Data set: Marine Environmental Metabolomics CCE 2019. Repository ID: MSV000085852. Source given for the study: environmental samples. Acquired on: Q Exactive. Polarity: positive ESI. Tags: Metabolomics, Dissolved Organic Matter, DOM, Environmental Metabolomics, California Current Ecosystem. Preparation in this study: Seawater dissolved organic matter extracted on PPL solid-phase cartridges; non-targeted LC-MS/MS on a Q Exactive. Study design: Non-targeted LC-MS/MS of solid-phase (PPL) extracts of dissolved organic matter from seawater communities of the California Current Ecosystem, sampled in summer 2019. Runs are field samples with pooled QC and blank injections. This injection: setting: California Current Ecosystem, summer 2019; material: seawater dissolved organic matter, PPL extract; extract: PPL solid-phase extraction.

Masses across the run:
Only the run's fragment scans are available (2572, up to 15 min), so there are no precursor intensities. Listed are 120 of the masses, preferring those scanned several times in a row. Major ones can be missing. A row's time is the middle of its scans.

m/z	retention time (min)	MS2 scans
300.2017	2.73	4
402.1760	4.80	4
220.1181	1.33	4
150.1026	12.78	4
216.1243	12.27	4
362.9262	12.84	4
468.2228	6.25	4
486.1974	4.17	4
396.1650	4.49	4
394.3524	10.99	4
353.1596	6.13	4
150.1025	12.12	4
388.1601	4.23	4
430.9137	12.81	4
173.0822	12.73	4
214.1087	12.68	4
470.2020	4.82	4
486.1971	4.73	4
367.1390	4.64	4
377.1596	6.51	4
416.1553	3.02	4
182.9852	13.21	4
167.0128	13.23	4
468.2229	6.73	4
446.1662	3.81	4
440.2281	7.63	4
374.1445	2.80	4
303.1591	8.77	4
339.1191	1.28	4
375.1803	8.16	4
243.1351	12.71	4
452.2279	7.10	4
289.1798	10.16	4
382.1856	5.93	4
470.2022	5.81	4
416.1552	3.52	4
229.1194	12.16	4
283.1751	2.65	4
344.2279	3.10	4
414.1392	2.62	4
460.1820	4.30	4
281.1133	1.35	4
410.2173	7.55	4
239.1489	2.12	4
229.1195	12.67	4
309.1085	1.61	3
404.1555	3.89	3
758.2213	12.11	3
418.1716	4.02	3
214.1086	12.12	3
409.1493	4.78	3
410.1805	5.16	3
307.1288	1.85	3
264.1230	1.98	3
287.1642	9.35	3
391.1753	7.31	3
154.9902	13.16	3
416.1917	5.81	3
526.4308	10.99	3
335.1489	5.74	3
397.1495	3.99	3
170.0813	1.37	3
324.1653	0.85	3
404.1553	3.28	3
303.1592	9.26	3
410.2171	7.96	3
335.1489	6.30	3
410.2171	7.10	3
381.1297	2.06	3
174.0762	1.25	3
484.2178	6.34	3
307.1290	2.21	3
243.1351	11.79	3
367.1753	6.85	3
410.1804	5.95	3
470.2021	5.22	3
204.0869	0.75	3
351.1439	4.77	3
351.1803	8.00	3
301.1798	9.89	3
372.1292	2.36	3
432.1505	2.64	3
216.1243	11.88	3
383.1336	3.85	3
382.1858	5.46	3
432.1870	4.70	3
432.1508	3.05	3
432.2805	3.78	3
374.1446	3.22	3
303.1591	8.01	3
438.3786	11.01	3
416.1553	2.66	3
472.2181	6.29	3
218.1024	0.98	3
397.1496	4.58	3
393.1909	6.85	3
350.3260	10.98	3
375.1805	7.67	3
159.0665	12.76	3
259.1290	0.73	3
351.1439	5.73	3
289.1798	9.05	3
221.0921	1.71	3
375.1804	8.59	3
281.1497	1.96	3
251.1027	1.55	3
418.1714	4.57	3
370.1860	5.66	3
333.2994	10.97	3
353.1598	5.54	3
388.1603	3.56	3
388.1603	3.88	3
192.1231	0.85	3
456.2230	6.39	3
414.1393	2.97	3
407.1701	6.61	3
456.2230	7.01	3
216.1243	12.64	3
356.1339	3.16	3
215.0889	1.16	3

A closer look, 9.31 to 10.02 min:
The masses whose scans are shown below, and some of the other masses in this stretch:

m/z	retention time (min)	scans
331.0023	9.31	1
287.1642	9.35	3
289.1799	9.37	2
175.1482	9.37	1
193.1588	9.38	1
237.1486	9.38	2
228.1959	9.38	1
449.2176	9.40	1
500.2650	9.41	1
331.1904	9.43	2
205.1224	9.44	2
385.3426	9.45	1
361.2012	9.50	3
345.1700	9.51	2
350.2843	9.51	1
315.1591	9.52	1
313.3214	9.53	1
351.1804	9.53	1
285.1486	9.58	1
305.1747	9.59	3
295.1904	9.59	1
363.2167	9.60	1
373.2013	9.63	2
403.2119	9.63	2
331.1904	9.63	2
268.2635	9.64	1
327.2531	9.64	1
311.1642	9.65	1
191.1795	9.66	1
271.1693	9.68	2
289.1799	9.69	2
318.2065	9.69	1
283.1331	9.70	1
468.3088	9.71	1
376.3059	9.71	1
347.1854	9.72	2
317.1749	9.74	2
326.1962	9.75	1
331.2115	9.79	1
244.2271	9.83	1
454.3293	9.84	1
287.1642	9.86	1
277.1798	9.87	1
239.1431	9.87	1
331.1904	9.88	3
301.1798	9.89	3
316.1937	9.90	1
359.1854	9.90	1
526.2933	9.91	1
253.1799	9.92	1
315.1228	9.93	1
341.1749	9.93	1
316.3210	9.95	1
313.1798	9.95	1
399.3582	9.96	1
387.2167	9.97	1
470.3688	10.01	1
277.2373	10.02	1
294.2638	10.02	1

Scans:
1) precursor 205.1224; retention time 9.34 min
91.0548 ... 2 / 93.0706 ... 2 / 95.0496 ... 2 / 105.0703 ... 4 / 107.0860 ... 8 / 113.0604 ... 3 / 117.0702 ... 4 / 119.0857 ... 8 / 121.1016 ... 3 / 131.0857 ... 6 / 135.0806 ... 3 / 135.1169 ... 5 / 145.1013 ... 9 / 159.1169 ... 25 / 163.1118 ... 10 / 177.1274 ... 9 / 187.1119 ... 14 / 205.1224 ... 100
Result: The ion is C13H17O2+.
Peaks:
  91.0548 C7H7+ (C6H10O2 lost)
  93.0706 C7H9+ (C6H8O2 lost)
  95.0496 C6H7O+ (C7H10O lost)
  105.0703 C8H9+ (C5H8O2 lost)
  107.0860 C8H11+ (C5H6O2 lost)
  113.0604 C6H9O2+ (C7H8 lost)
  117.0702 C9H9+ (C4H8O2 lost)
  119.0857 C9H11+ (C4H6O2 lost)
  121.1016 C9H13+ (C4H4O2 lost)
  131.0857 C10H11+ (C3H6O2 lost)
  135.0806 C9H11O+ (C4H6O lost)
  135.1169 C10H15+ (C3H2O2 lost)
  159.1169 C12H15+ (CH2O2 lost)
  163.1118 C11H15O+ (C2H2O lost)
  177.1274 C12H17O+ (CO lost)
  187.1119 C13H15O+ (H2O lost)
  205.1224 C13H17O2+ precursor

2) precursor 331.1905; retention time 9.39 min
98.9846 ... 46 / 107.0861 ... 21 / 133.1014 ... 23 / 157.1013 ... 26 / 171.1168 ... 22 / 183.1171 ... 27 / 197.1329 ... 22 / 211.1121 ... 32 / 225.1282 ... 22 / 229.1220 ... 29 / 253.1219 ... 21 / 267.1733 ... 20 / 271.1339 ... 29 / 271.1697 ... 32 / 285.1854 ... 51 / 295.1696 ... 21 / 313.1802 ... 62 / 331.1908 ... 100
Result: The ion is C20H27O4+.
Peaks:
  107.0861 C8H11+
  133.1014 C10H13+ (C10H14O4 lost)
  171.1168 C13H15+ (C7H12O4 lost)
  183.1171 C14H15+ (C6H12O4 lost)
  197.1329 C15H17+ (C5H10O4 lost)
  211.1121 C15H15O+ (C5H12O3 lost)
  225.1282 C16H17O+ (C4H10O3 lost)
  271.1339 C17H19O3+ (C3H8O lost)
  271.1697 C18H23O2+ (C2H4O2 lost)
  285.1854 C19H25O2+ (CH2O2 lost)
  295.1696 C20H23O2+ (2 H2O lost)
  313.1802 C20H25O3+ (H2O lost)
  331.1908 C20H27O4+ precursor

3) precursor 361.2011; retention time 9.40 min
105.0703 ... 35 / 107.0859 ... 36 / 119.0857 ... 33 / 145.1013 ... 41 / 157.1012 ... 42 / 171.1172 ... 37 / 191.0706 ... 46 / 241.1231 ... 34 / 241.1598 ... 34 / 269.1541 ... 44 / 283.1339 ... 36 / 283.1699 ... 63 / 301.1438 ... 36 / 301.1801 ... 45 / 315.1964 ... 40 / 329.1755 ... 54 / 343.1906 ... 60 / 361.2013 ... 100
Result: The ion is C21H29O5+.
Peaks:
  105.0703 C8H9+
  107.0859 C8H11+
  119.0857 C9H11+
  171.1172 C13H15+ (C8H14O5 lost)
  191.0706 C11H11O3+ (C10H18O2 lost)
  241.1231 C16H17O2+ (C5H12O3 lost)
  241.1598 C17H21O+ (C4H8O4 lost)
  269.1541 C18H21O2+ (C3H8O3 lost)
  283.1339 C18H19O3+
  283.1699 C19H23O2+ (C2H6O3 lost)
  301.1438 C18H21O4+ (C3H8O lost)
  301.1801 C19H25O3+ (C2H4O2 lost)
  315.1964 C20H27O3+ (CH2O2 lost)
  329.1755 C20H25O4+ (CH4O lost)
  343.1906 C21H27O4+ (H2O lost)
  361.2013 C21H29O5+ precursor

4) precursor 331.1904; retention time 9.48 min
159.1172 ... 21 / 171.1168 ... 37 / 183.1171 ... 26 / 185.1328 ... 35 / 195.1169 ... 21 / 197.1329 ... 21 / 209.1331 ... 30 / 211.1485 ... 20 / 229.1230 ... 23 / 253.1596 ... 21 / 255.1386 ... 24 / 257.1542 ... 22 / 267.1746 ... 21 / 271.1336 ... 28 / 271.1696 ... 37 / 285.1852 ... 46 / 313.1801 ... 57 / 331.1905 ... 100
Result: The ion is C20H27O4+.
Peaks:
  159.1172 C12H15+ (C8H12O4 lost)
  171.1168 C13H15+ (C7H12O4 lost)
  183.1171 C14H15+ (C6H12O4 lost)
  185.1328 C14H17+ (C6H10O4 lost)
  195.1169 C15H15+ (C5H12O4 lost)
  197.1329 C15H17+ (C5H10O4 lost)
  209.1331 C16H17+ (C4H10O4 lost)
  211.1485 C16H19+ (C4H8O4 lost)
  229.1230 C15H17O2+ (C5H10O2 lost)
  253.1596 C18H21O+ (C2H6O3 lost)
  255.1386 C17H19O2+ (C3H8O2 lost)
  257.1542 C17H21O2+ (C3H6O2 lost)
  267.1746 C19H23O+ (CH2O2 + H2O lost)
  271.1336 C17H19O3+ (C3H8O lost)
  271.1696 C18H23O2+ (C2H4O2 lost)
  285.1852 C19H25O2+ (CH2O2 lost)
  313.1801 C20H25O3+ (H2O lost)
  331.1905 C20H27O4+ precursor

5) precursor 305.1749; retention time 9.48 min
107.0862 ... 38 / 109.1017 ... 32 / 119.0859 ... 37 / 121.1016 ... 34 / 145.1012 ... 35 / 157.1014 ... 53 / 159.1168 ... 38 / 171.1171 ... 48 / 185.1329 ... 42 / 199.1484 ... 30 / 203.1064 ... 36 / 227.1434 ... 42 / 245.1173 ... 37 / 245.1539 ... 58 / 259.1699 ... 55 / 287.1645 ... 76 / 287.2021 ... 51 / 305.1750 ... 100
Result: The ion is C18H25O4+.
Peaks:
  107.0862 C8H11+ (C10H14O4 lost)
  109.1017 C8H13+ (C10H12O4 lost)
  119.0859 C9H11+ (C9H14O4 lost)
  121.1016 C9H13+ (C9H12O4 lost)
  159.1168 C12H15+ (C6H10O4 lost)
  171.1171 C13H15+ (C5H10O4 lost)
  185.1329 C14H17+ (C4H8O4 lost)
  199.1484 C15H19+ (C3H6O4 lost)
  227.1434 C16H19O+ (C2H6O3 lost)
  245.1173 C15H17O3+ (C3H8O lost)
  245.1539 C16H21O2+ (C2H4O2 lost)
  259.1699 C17H23O2+ (CH2O2 lost)
  287.1645 C18H23O3+ (H2O lost)
  305.1750 C18H25O4+ precursor

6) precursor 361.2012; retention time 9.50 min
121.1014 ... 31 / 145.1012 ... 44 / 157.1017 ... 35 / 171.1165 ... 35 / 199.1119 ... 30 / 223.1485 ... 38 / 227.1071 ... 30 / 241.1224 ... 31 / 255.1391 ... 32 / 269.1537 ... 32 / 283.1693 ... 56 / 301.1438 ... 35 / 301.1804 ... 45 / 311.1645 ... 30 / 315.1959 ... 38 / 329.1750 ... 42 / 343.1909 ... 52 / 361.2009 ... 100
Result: The ion is C21H29O5+.
Peaks:
  121.1014 C9H13+
  171.1165 C13H15+ (C8H14O5 lost)
  199.1119 C14H15O+ (C7H14O4 lost)
  223.1485 C17H19+ (C4H10O5 lost)
  227.1071 C15H15O2+ (C6H14O3 lost)
  241.1224 C16H17O2+ (C5H12O3 lost)
  255.1391 C17H19O2+ (C4H10O3 lost)
  269.1537 C18H21O2+ (C3H8O3 lost)
  283.1693 C19H23O2+ (C2H6O3 lost)
  301.1438 C18H21O4+ (C3H8O lost)
  301.1804 C19H25O3+ (C2H4O2 lost)
  311.1645 C20H23O3+
  315.1959 C20H27O3+ (CH2O2 lost)
  329.1750 C20H25O4+ (CH4O lost)
  343.1909 C21H27O4+ (H2O lost)
  361.2009 C21H29O5+ precursor

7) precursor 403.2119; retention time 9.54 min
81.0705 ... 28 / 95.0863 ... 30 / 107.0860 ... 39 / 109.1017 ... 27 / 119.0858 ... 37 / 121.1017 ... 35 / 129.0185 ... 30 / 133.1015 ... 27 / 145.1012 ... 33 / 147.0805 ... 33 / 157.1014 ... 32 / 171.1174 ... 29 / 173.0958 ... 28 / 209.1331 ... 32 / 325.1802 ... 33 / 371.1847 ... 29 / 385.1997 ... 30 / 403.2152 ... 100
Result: The ion is C23H31O6+.
Peaks:
  81.0705 C6H9+
  95.0863 C7H11+
  107.0860 C8H11+
  109.1017 C8H13+
  119.0858 C9H11+
  121.1017 C9H13+
  129.0185 C5H5O4+
  133.1015 C10H13+
  147.0805 C10H11O+
  171.1174 C13H15+
  209.1331 C16H17+ (C7H14O6 lost)
  325.1802 C21H25O3+ (C2H6O3 lost)
  403.2152 C23H31O6+ precursor

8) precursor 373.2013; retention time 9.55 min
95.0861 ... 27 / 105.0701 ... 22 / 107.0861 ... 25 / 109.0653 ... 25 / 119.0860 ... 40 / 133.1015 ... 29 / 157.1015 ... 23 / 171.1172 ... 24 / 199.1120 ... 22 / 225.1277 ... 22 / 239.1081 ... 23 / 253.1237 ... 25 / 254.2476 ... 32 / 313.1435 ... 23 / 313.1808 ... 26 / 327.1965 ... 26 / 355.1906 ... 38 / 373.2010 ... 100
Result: The ion is C22H29O5+.
Peaks:
  95.0861 C7H11+
  105.0701 C8H9+
  107.0861 C8H11+
  109.0653 C7H9O+
  119.0860 C9H11+
  133.1015 C10H13+
  171.1172 C13H15+
  199.1120 C14H15O+ (C8H14O4 lost)
  225.1277 C16H17O+ (C6H12O4 lost)
  239.1081 C16H15O2+ (C6H14O3 lost)
  253.1237 C17H17O2+ (C5H12O3 lost)
  313.1435 C19H21O4+ (C3H8O lost)
  313.1808 C20H25O3+ (C2H4O2 lost)
  327.1965 C21H27O3+ (CH2O2 lost)
  355.1906 C22H27O4+ (H2O lost)
  373.2010 C22H29O5+ precursor

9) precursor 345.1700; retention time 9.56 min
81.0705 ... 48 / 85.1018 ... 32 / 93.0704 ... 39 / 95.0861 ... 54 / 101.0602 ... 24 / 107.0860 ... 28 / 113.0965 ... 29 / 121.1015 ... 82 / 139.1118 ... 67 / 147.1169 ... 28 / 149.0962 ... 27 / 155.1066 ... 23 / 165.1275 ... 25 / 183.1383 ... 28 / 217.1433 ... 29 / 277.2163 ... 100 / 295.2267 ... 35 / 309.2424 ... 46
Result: Tentative composition C20H25O5+.
Peaks:
  81.0705 C6H9+
  85.1018 C6H13+
  93.0704 C7H9+
  95.0861 C7H11+
  101.0602 C5H9O2+
  107.0860 C8H11+
  113.0965 C7H13O+
  121.1015 C9H13+
  139.1118 C9H15O+
  147.1169 C11H15+ (C9H10O5 lost)
  149.0962 C10H13O+ (C10H12O4 lost)
  155.1066 C9H15O2+ (C11H10O3 lost)
  165.1275 C11H17O+ (C9H8O4 lost)
  183.1383 C11H19O2+ (C9H6O3 lost)

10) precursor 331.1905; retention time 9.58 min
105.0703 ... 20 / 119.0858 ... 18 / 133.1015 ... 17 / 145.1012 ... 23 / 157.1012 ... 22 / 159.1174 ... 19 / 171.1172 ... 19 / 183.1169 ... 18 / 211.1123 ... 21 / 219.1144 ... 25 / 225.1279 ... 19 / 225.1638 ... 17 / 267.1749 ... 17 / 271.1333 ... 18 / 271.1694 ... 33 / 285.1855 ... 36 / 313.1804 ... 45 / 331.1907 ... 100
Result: The ion is C20H27O4+.
Peaks:
  105.0703 C8H9+
  119.0858 C9H11+
  133.1015 C10H13+ (C10H14O4 lost)
  159.1174 C12H15+ (C8H12O4 lost)
  171.1172 C13H15+ (C7H12O4 lost)
  183.1169 C14H15+ (C6H12O4 lost)
  211.1123 C15H15O+ (C5H12O3 lost)
  225.1279 C16H17O+ (C4H10O3 lost)
  225.1638 C17H21+ (C3H6O4 lost)
  267.1749 C19H23O+ (CH2O2 + H2O lost)
  271.1333 C17H19O3+ (C3H8O lost)
  271.1694 C18H23O2+ (C2H4O2 lost)
  285.1855 C19H25O2+ (CH2O2 lost)
  313.1804 C20H25O3+ (H2O lost)
  331.1907 C20H27O4+ precursor

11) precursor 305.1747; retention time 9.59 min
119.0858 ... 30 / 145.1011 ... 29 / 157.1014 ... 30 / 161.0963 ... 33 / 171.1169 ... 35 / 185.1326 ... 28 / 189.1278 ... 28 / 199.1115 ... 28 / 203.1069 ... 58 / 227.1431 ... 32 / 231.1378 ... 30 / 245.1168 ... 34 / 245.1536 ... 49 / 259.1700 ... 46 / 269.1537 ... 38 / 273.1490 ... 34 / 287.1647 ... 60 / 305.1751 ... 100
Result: The ion is C18H25O4+.
Peaks:
  119.0858 C9H11+ (C9H14O4 lost)
  161.0963 C11H13O+ (C7H12O3 lost)
  171.1169 C13H15+ (C5H10O4 lost)
  185.1326 C14H17+ (C4H8O4 lost)
  189.1278 C13H17O+ (C5H8O3 lost)
  199.1115 C14H15O+ (C4H10O3 lost)
  203.1069 C13H15O2+ (C5H10O2 lost)
  227.1431 C16H19O+ (C2H6O3 lost)
  231.1378 C15H19O2+ (C3H6O2 lost)
  245.1536 C16H21O2+ (C2H4O2 lost)
  259.1700 C17H23O2+ (CH2O2 lost)
  269.1537 C18H21O2+ (2 H2O lost)
  273.1490 C17H21O3+ (CH4O lost)
  287.1647 C18H23O3+ (H2O lost)
  305.1751 C18H25O4+ precursor

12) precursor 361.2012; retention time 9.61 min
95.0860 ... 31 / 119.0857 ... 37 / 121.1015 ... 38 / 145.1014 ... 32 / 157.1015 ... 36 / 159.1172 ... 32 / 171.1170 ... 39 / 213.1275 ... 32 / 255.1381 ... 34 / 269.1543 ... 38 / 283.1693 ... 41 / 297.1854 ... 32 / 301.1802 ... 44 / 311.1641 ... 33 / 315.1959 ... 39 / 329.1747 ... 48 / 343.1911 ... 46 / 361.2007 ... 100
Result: The ion is C21H29O5+.
Peaks:
  95.0860 C7H11+
  119.0857 C9H11+
  121.1015 C9H13+
  159.1172 C12H15+
  171.1170 C13H15+ (C8H14O5 lost)
  213.1275 C15H17O+ (C6H12O4 lost)
  255.1381 C17H19O2+ (C4H10O3 lost)
  269.1543 C18H21O2+ (C3H8O3 lost)
  283.1693 C19H23O2+ (C2H6O3 lost)
  297.1854 C20H25O2+ (CH2O2 + H2O lost)
  301.1802 C19H25O3+ (C2H4O2 lost)
  311.1641 C20H23O3+
  315.1959 C20H27O3+ (CH2O2 lost)
  329.1747 C20H25O4+ (CH4O lost)
  343.1911 C21H27O4+ (H2O lost)
  361.2007 C21H29O5+ precursor

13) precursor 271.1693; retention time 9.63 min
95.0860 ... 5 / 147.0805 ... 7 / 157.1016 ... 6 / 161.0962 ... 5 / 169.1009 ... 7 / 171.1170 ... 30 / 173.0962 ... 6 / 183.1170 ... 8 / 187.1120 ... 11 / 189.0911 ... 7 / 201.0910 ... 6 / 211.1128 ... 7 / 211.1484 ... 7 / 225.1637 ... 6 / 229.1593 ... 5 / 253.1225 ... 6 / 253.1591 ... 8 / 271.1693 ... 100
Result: The ion is C18H23O2+.
Peaks:
  95.0860 C7H11+ (C11H12O2 lost)
  147.0805 C10H11O+ (C8H12O lost)
  161.0962 C11H13O+ (C7H10O lost)
  169.1009 C13H13+ (C5H10O2 lost)
  171.1170 C13H15+ (C5H8O2 lost)
  183.1170 C14H15+ (C4H8O2 lost)
  187.1120 C13H15O+ (C5H8O lost)
  189.0911 C12H13O2+ (C6H10 lost)
  201.0910 C13H13O2+ (C5H10 lost)
  211.1128 C15H15O+ (C3H8O lost)
  211.1484 C16H19+ (C2H4O2 lost)
  225.1637 C17H21+ (CH2O2 lost)
  229.1593 C16H21O+ (C2H2O lost)
  253.1591 C18H21O+ (H2O lost)
  271.1693 C18H23O2+ precursor

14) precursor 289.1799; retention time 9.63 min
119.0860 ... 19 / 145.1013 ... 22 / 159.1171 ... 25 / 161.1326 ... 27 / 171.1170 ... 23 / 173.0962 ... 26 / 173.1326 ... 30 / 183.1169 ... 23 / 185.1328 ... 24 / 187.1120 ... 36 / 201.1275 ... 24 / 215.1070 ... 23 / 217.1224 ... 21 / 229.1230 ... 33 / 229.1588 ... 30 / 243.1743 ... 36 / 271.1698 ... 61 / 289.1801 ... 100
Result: The ion is C18H25O3+.
Peaks:
  119.0860 C9H11+ (C9H14O3 lost)
  159.1171 C12H15+ (C6H10O3 lost)
  161.1326 C12H17+ (C6H8O3 lost)
  171.1170 C13H15+ (C5H10O3 lost)
  173.1326 C13H17+ (C5H8O3 lost)
  183.1169 C14H15+ (C4H10O3 lost)
  185.1328 C14H17+ (C4H8O3 lost)
  187.1120 C13H15O+ (C5H10O2 lost)
  201.1275 C14H17O+ (C4H8O2 lost)
  215.1070 C14H15O2+ (C4H10O lost)
  217.1224 C14H17O2+ (C4H8O lost)
  229.1230 C15H17O2+ (C3H8O lost)
  229.1588 C16H21O+ (C2H4O2 lost)
  243.1743 C17H23O+ (CH2O2 lost)
  271.1698 C18H23O2+ (H2O lost)
  289.1801 C18H25O3+ precursor

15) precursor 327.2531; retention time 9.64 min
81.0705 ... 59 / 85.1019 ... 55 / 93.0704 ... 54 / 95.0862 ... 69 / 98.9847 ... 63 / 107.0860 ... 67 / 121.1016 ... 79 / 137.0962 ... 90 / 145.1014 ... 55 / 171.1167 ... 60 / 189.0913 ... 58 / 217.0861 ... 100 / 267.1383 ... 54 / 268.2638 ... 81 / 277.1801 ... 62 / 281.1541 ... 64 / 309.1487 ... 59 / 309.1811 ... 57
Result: Tentative composition C19H35O4+.
Peaks:
  81.0705 C6H9+
  85.1019 C6H13+
  93.0704 C7H9+
  95.0862 C7H11+
  107.0860 C8H11+
  121.1016 C9H13+
  137.0962 C9H13O+ (C10H22O3 lost)
  171.1167 C13H15+

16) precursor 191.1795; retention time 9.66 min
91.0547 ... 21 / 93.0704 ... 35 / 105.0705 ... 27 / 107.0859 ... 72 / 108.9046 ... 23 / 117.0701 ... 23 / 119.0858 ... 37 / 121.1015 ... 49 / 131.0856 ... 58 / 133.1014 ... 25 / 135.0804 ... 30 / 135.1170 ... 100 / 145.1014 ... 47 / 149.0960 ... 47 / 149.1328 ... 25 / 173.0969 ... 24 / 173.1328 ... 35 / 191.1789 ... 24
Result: The ion is C14H23+. A better scan would help confirm this.
Peaks:
  91.0547 C7H7+ (C7H16 lost)
  93.0704 C7H9+ (C7H14 lost)
  105.0705 C8H9+ (C6H14 lost)
  107.0859 C8H11+ (C6H12 lost)
  119.0858 C9H11+ (C5H12 lost)
  121.1015 C9H13+ (C5H10 lost)
  133.1014 C10H13+ (C4H10 lost)
  135.1170 C10H15+ (C4H8 lost)
  149.1328 C11H17+ (C3H6 lost)
  191.1789 C14H23+ precursor

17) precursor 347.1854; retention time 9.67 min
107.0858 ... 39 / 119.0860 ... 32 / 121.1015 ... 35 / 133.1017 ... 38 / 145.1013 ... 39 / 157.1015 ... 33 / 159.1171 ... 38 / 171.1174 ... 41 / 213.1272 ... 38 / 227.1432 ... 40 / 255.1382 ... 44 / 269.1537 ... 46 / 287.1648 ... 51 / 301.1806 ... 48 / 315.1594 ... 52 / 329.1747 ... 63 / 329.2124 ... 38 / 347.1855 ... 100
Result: The ion is C20H27O5+.
Peaks:
  107.0858 C8H11+
  119.0860 C9H11+
  121.1015 C9H13+
  133.1017 C10H13+
  159.1171 C12H15+ (C8H12O5 lost)
  171.1174 C13H15+ (C7H12O5 lost)
  213.1272 C15H17O+ (C5H10O4 lost)
  227.1432 C16H19O+ (C4H8O4 lost)
  255.1382 C17H19O2+ (C3H8O3 lost)
  269.1537 C18H21O2+ (C2H6O3 lost)
  287.1648 C18H23O3+ (C2H4O2 lost)
  301.1806 C19H25O3+ (CH2O2 lost)
  315.1594 C19H23O4+ (CH4O lost)
  329.1747 C20H25O4+ (H2O lost)
  347.1855 C20H27O5+ precursor

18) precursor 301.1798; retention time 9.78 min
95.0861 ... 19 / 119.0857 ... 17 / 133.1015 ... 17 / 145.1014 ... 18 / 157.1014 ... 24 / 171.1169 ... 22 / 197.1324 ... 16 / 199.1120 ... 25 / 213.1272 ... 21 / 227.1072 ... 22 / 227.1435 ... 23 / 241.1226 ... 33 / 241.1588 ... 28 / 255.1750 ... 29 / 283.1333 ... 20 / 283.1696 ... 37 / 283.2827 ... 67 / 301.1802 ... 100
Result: The ion is C19H25O3+.
Peaks:
  95.0861 C7H11+
  119.0857 C9H11+ (C10H14O3 lost)
  133.1015 C10H13+ (C9H12O3 lost)
  171.1169 C13H15+ (C6H10O3 lost)
  197.1324 C15H17+ (C4H8O3 lost)
  199.1120 C14H15O+ (C5H10O2 lost)
  213.1272 C15H17O+ (C4H8O2 lost)
  227.1072 C15H15O2+ (C4H10O lost)
  227.1435 C16H19O+ (C3H6O2 lost)
  241.1226 C16H17O2+ (C3H8O lost)
  241.1588 C17H21O+ (C2H4O2 lost)
  255.1750 C18H23O+ (CH2O2 lost)
  283.1696 C19H23O2+ (H2O lost)
  301.1802 C19H25O3+ precursor

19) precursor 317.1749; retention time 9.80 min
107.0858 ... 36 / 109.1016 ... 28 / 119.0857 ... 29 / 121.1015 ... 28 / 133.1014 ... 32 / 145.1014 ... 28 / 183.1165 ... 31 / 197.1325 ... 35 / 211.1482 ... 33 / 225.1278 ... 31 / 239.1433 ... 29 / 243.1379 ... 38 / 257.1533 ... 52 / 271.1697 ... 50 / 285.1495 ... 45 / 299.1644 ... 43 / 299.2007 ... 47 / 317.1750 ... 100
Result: The ion is C19H25O4+.
Peaks:
  107.0858 C8H11+
  109.1016 C8H13+
  119.0857 C9H11+ (C10H14O4 lost)
  121.1015 C9H13+ (C10H12O4 lost)
  133.1014 C10H13+ (C9H12O4 lost)
  183.1165 C14H15+ (C5H10O4 lost)
  197.1325 C15H17+ (C4H8O4 lost)
  211.1482 C16H19+ (C3H6O4 lost)
  225.1278 C16H17O+ (C3H8O3 lost)
  239.1433 C17H19O+ (C2H6O3 lost)
  243.1379 C16H19O2+ (C3H6O2 lost)
  271.1697 C18H23O2+ (CH2O2 lost)
  285.1495 C18H21O3+ (CH4O lost)
  299.1644 C19H23O3+ (H2O lost)
  317.1750 C19H25O4+ precursor

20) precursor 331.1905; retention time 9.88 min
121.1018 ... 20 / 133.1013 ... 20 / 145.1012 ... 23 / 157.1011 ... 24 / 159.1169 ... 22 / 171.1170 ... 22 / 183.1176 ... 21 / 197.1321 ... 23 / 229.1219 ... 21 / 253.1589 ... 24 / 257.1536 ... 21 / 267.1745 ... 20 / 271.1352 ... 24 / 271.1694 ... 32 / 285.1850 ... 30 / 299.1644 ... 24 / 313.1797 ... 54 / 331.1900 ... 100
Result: The ion is C20H27O4+.
Peaks:
  121.1018 C9H13+
  133.1013 C10H13+ (C10H14O4 lost)
  159.1169 C12H15+ (C8H12O4 lost)
  171.1170 C13H15+ (C7H12O4 lost)
  183.1176 C14H15+ (C6H12O4 lost)
  253.1589 C18H21O+ (C2H6O3 lost)
  257.1536 C17H21O2+ (C3H6O2 lost)
  267.1745 C19H23O+ (CH2O2 + H2O lost)
  271.1694 C18H23O2+ (C2H4O2 lost)
  285.1850 C19H25O2+ (CH2O2 lost)
  299.1644 C19H23O3+ (CH4O lost)
  331.1900 C20H27O4+ precursor

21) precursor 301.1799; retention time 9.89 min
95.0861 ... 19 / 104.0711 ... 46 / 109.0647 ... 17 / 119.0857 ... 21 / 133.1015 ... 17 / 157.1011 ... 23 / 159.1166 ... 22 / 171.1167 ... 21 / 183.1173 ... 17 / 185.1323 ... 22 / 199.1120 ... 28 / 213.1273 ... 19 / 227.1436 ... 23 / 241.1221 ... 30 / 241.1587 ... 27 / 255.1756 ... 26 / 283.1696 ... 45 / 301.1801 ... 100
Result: The ion is C19H25O3+.
Peaks:
  95.0861 C7H11+
  109.0647 C7H9O+ (C12H16O2 lost)
  119.0857 C9H11+ (C10H14O3 lost)
  133.1015 C10H13+ (C9H12O3 lost)
  159.1166 C12H15+ (C7H10O3 lost)
  171.1167 C13H15+ (C6H10O3 lost)
  183.1173 C14H15+ (C5H10O3 lost)
  185.1323 C14H17+ (C5H8O3 lost)
  199.1120 C14H15O+ (C5H10O2 lost)
  213.1273 C15H17O+ (C4H8O2 lost)
  227.1436 C16H19O+ (C3H6O2 lost)
  241.1587 C17H21O+ (C2H4O2 lost)
  255.1756 C18H23O+ (CH2O2 lost)
  283.1696 C19H23O2+ (H2O lost)
  301.1801 C19H25O3+ precursor

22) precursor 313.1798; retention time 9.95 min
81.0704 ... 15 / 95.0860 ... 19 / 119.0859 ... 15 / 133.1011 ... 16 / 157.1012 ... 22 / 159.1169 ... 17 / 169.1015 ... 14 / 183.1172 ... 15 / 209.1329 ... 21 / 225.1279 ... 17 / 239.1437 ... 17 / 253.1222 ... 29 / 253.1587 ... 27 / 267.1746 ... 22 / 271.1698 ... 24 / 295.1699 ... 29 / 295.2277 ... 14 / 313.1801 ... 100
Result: The ion is C20H25O3+.
Peaks:
  81.0704 C6H9+
  95.0860 C7H11+
  119.0859 C9H11+ (C11H14O3 lost)
  133.1011 C10H13+ (C10H12O3 lost)
  159.1169 C12H15+ (C8H10O3 lost)
  169.1015 C13H13+ (C7H12O3 lost)
  183.1172 C14H15+ (C6H10O3 lost)
  209.1329 C16H17+ (C4H8O3 lost)
  225.1279 C16H17O+ (C4H8O2 lost)
  239.1437 C17H19O+ (C3H6O2 lost)
  253.1587 C18H21O+ (C2H4O2 lost)
  267.1746 C19H23O+ (CH2O2 lost)
  271.1698 C18H23O2+ (C2H2O lost)
  295.1699 C20H23O2+ (H2O lost)
  313.1801 C20H25O3+ precursor

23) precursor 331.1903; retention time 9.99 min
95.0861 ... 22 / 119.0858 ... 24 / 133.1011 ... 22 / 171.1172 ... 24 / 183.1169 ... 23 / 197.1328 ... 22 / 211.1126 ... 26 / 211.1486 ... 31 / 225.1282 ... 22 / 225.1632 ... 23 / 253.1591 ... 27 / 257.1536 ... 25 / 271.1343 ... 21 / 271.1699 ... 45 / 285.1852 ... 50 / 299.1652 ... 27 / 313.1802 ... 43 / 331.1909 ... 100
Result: The ion is C20H27O4+.
Peaks:
  95.0861 C7H11+
  119.0858 C9H11+
  133.1011 C10H13+ (C10H14O4 lost)
  171.1172 C13H15+ (C7H12O4 lost)
  183.1169 C14H15+ (C6H12O4 lost)
  197.1328 C15H17+ (C5H10O4 lost)
  211.1126 C15H15O+ (C5H12O3 lost)
  211.1486 C16H19+ (C4H8O4 lost)
  225.1282 C16H17O+ (C4H10O3 lost)
  253.1591 C18H21O+ (C2H6O3 lost)
  257.1536 C17H21O2+ (C3H6O2 lost)
  271.1343 C17H19O3+ (C3H8O lost)
  271.1699 C18H23O2+ (C2H4O2 lost)
  285.1852 C19H25O2+ (CH2O2 lost)
  299.1652 C19H23O3+ (CH4O lost)
  313.1802 C20H25O3+ (H2O lost)
  331.1909 C20H27O4+ precursor

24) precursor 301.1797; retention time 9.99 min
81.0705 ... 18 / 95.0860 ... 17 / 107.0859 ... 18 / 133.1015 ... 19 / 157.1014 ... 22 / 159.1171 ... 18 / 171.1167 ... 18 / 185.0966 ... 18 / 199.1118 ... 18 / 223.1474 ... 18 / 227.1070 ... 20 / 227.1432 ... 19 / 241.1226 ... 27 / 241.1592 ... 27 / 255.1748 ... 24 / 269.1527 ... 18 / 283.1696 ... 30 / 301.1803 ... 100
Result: The ion is C19H25O3+.
Peaks:
  81.0705 C6H9+
  95.0860 C7H11+
  107.0859 C8H11+ (C11H14O3 lost)
  133.1015 C10H13+ (C9H12O3 lost)
  159.1171 C12H15+ (C7H10O3 lost)
  171.1167 C13H15+ (C6H10O3 lost)
  185.0966 C13H13O+ (C6H12O2 lost)
  199.1118 C14H15O+ (C5H10O2 lost)
  227.1070 C15H15O2+ (C4H10O lost)
  227.1432 C16H19O+ (C3H6O2 lost)
  241.1226 C16H17O2+ (C3H8O lost)
  241.1592 C17H21O+ (C2H4O2 lost)
  255.1748 C18H23O+ (CH2O2 lost)
  283.1696 C19H23O2+ (H2O lost)
  301.1803 C19H25O3+ precursor

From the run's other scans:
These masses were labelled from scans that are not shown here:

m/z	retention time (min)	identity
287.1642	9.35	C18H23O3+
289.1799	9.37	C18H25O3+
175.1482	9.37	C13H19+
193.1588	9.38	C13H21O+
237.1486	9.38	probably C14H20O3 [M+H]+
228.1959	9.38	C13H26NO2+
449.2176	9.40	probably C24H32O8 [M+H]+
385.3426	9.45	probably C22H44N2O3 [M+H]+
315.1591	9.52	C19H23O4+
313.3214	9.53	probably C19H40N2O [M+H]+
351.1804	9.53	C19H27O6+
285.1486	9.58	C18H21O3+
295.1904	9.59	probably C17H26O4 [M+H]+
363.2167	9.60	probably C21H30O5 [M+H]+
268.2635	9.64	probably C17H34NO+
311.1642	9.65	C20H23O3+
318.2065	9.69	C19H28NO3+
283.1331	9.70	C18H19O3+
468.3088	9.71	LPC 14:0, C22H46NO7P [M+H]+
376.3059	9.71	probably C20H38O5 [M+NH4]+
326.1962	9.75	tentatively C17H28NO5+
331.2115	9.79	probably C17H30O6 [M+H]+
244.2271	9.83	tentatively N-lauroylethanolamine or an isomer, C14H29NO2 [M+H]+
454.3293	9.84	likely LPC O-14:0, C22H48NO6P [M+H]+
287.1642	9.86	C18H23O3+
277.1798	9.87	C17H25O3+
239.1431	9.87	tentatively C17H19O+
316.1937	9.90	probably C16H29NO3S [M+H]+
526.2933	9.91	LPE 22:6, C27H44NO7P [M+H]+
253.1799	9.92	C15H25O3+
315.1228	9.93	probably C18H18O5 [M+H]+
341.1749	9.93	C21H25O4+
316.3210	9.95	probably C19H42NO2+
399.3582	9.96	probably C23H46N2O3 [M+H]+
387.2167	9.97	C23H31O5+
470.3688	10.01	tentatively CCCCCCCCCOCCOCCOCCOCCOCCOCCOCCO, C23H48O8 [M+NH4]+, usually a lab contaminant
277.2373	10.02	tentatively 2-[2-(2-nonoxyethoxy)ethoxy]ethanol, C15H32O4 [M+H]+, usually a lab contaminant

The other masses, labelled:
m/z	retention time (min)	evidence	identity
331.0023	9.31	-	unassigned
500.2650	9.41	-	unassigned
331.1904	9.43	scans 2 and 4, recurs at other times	C20H27O4+ (perhaps background, or a peak's tail)
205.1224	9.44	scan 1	C13H17O2+
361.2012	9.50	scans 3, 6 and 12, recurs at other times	C21H29O5+ (perhaps background, or a peak's tail)
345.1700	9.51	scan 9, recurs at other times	tentatively C20H25O5+ (perhaps background, or a peak's tail)
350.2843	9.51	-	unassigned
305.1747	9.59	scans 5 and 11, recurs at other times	C18H25O4+ (perhaps background, or a peak's tail)
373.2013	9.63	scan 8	C22H29O5+
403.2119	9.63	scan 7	C23H31O6+
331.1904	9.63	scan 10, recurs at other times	C20H27O4+ (perhaps background, or a peak's tail)
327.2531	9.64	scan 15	tentatively C19H35O4+
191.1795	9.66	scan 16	probably C14H23+
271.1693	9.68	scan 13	C18H23O2+
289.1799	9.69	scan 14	C18H25O3+
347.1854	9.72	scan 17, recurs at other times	C20H27O5+ (perhaps background, or a peak's tail)
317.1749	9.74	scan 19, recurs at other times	C19H25O4+ (perhaps background, or a peak's tail)
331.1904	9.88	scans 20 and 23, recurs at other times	C20H27O4+ (perhaps background, or a peak's tail)
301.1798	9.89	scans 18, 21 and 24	C19H25O3+
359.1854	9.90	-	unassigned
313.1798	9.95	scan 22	C20H25O3+
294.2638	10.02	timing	probably [M+NH4]+ of the molecule that gives 277.2373 (tentatively 2-[2-(2-nonoxyethoxy)ethoxy]ethanol), usually a lab contaminant

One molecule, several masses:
- At 10.02 min, 2 masses probably come from one molecule, tentatively 2-[2-(2-nonoxyethoxy)ethoxy]ethanol (C15H32O4), usually a lab contaminant: 277.2373 [M+H]+ and 294.2638 [M+NH4]+.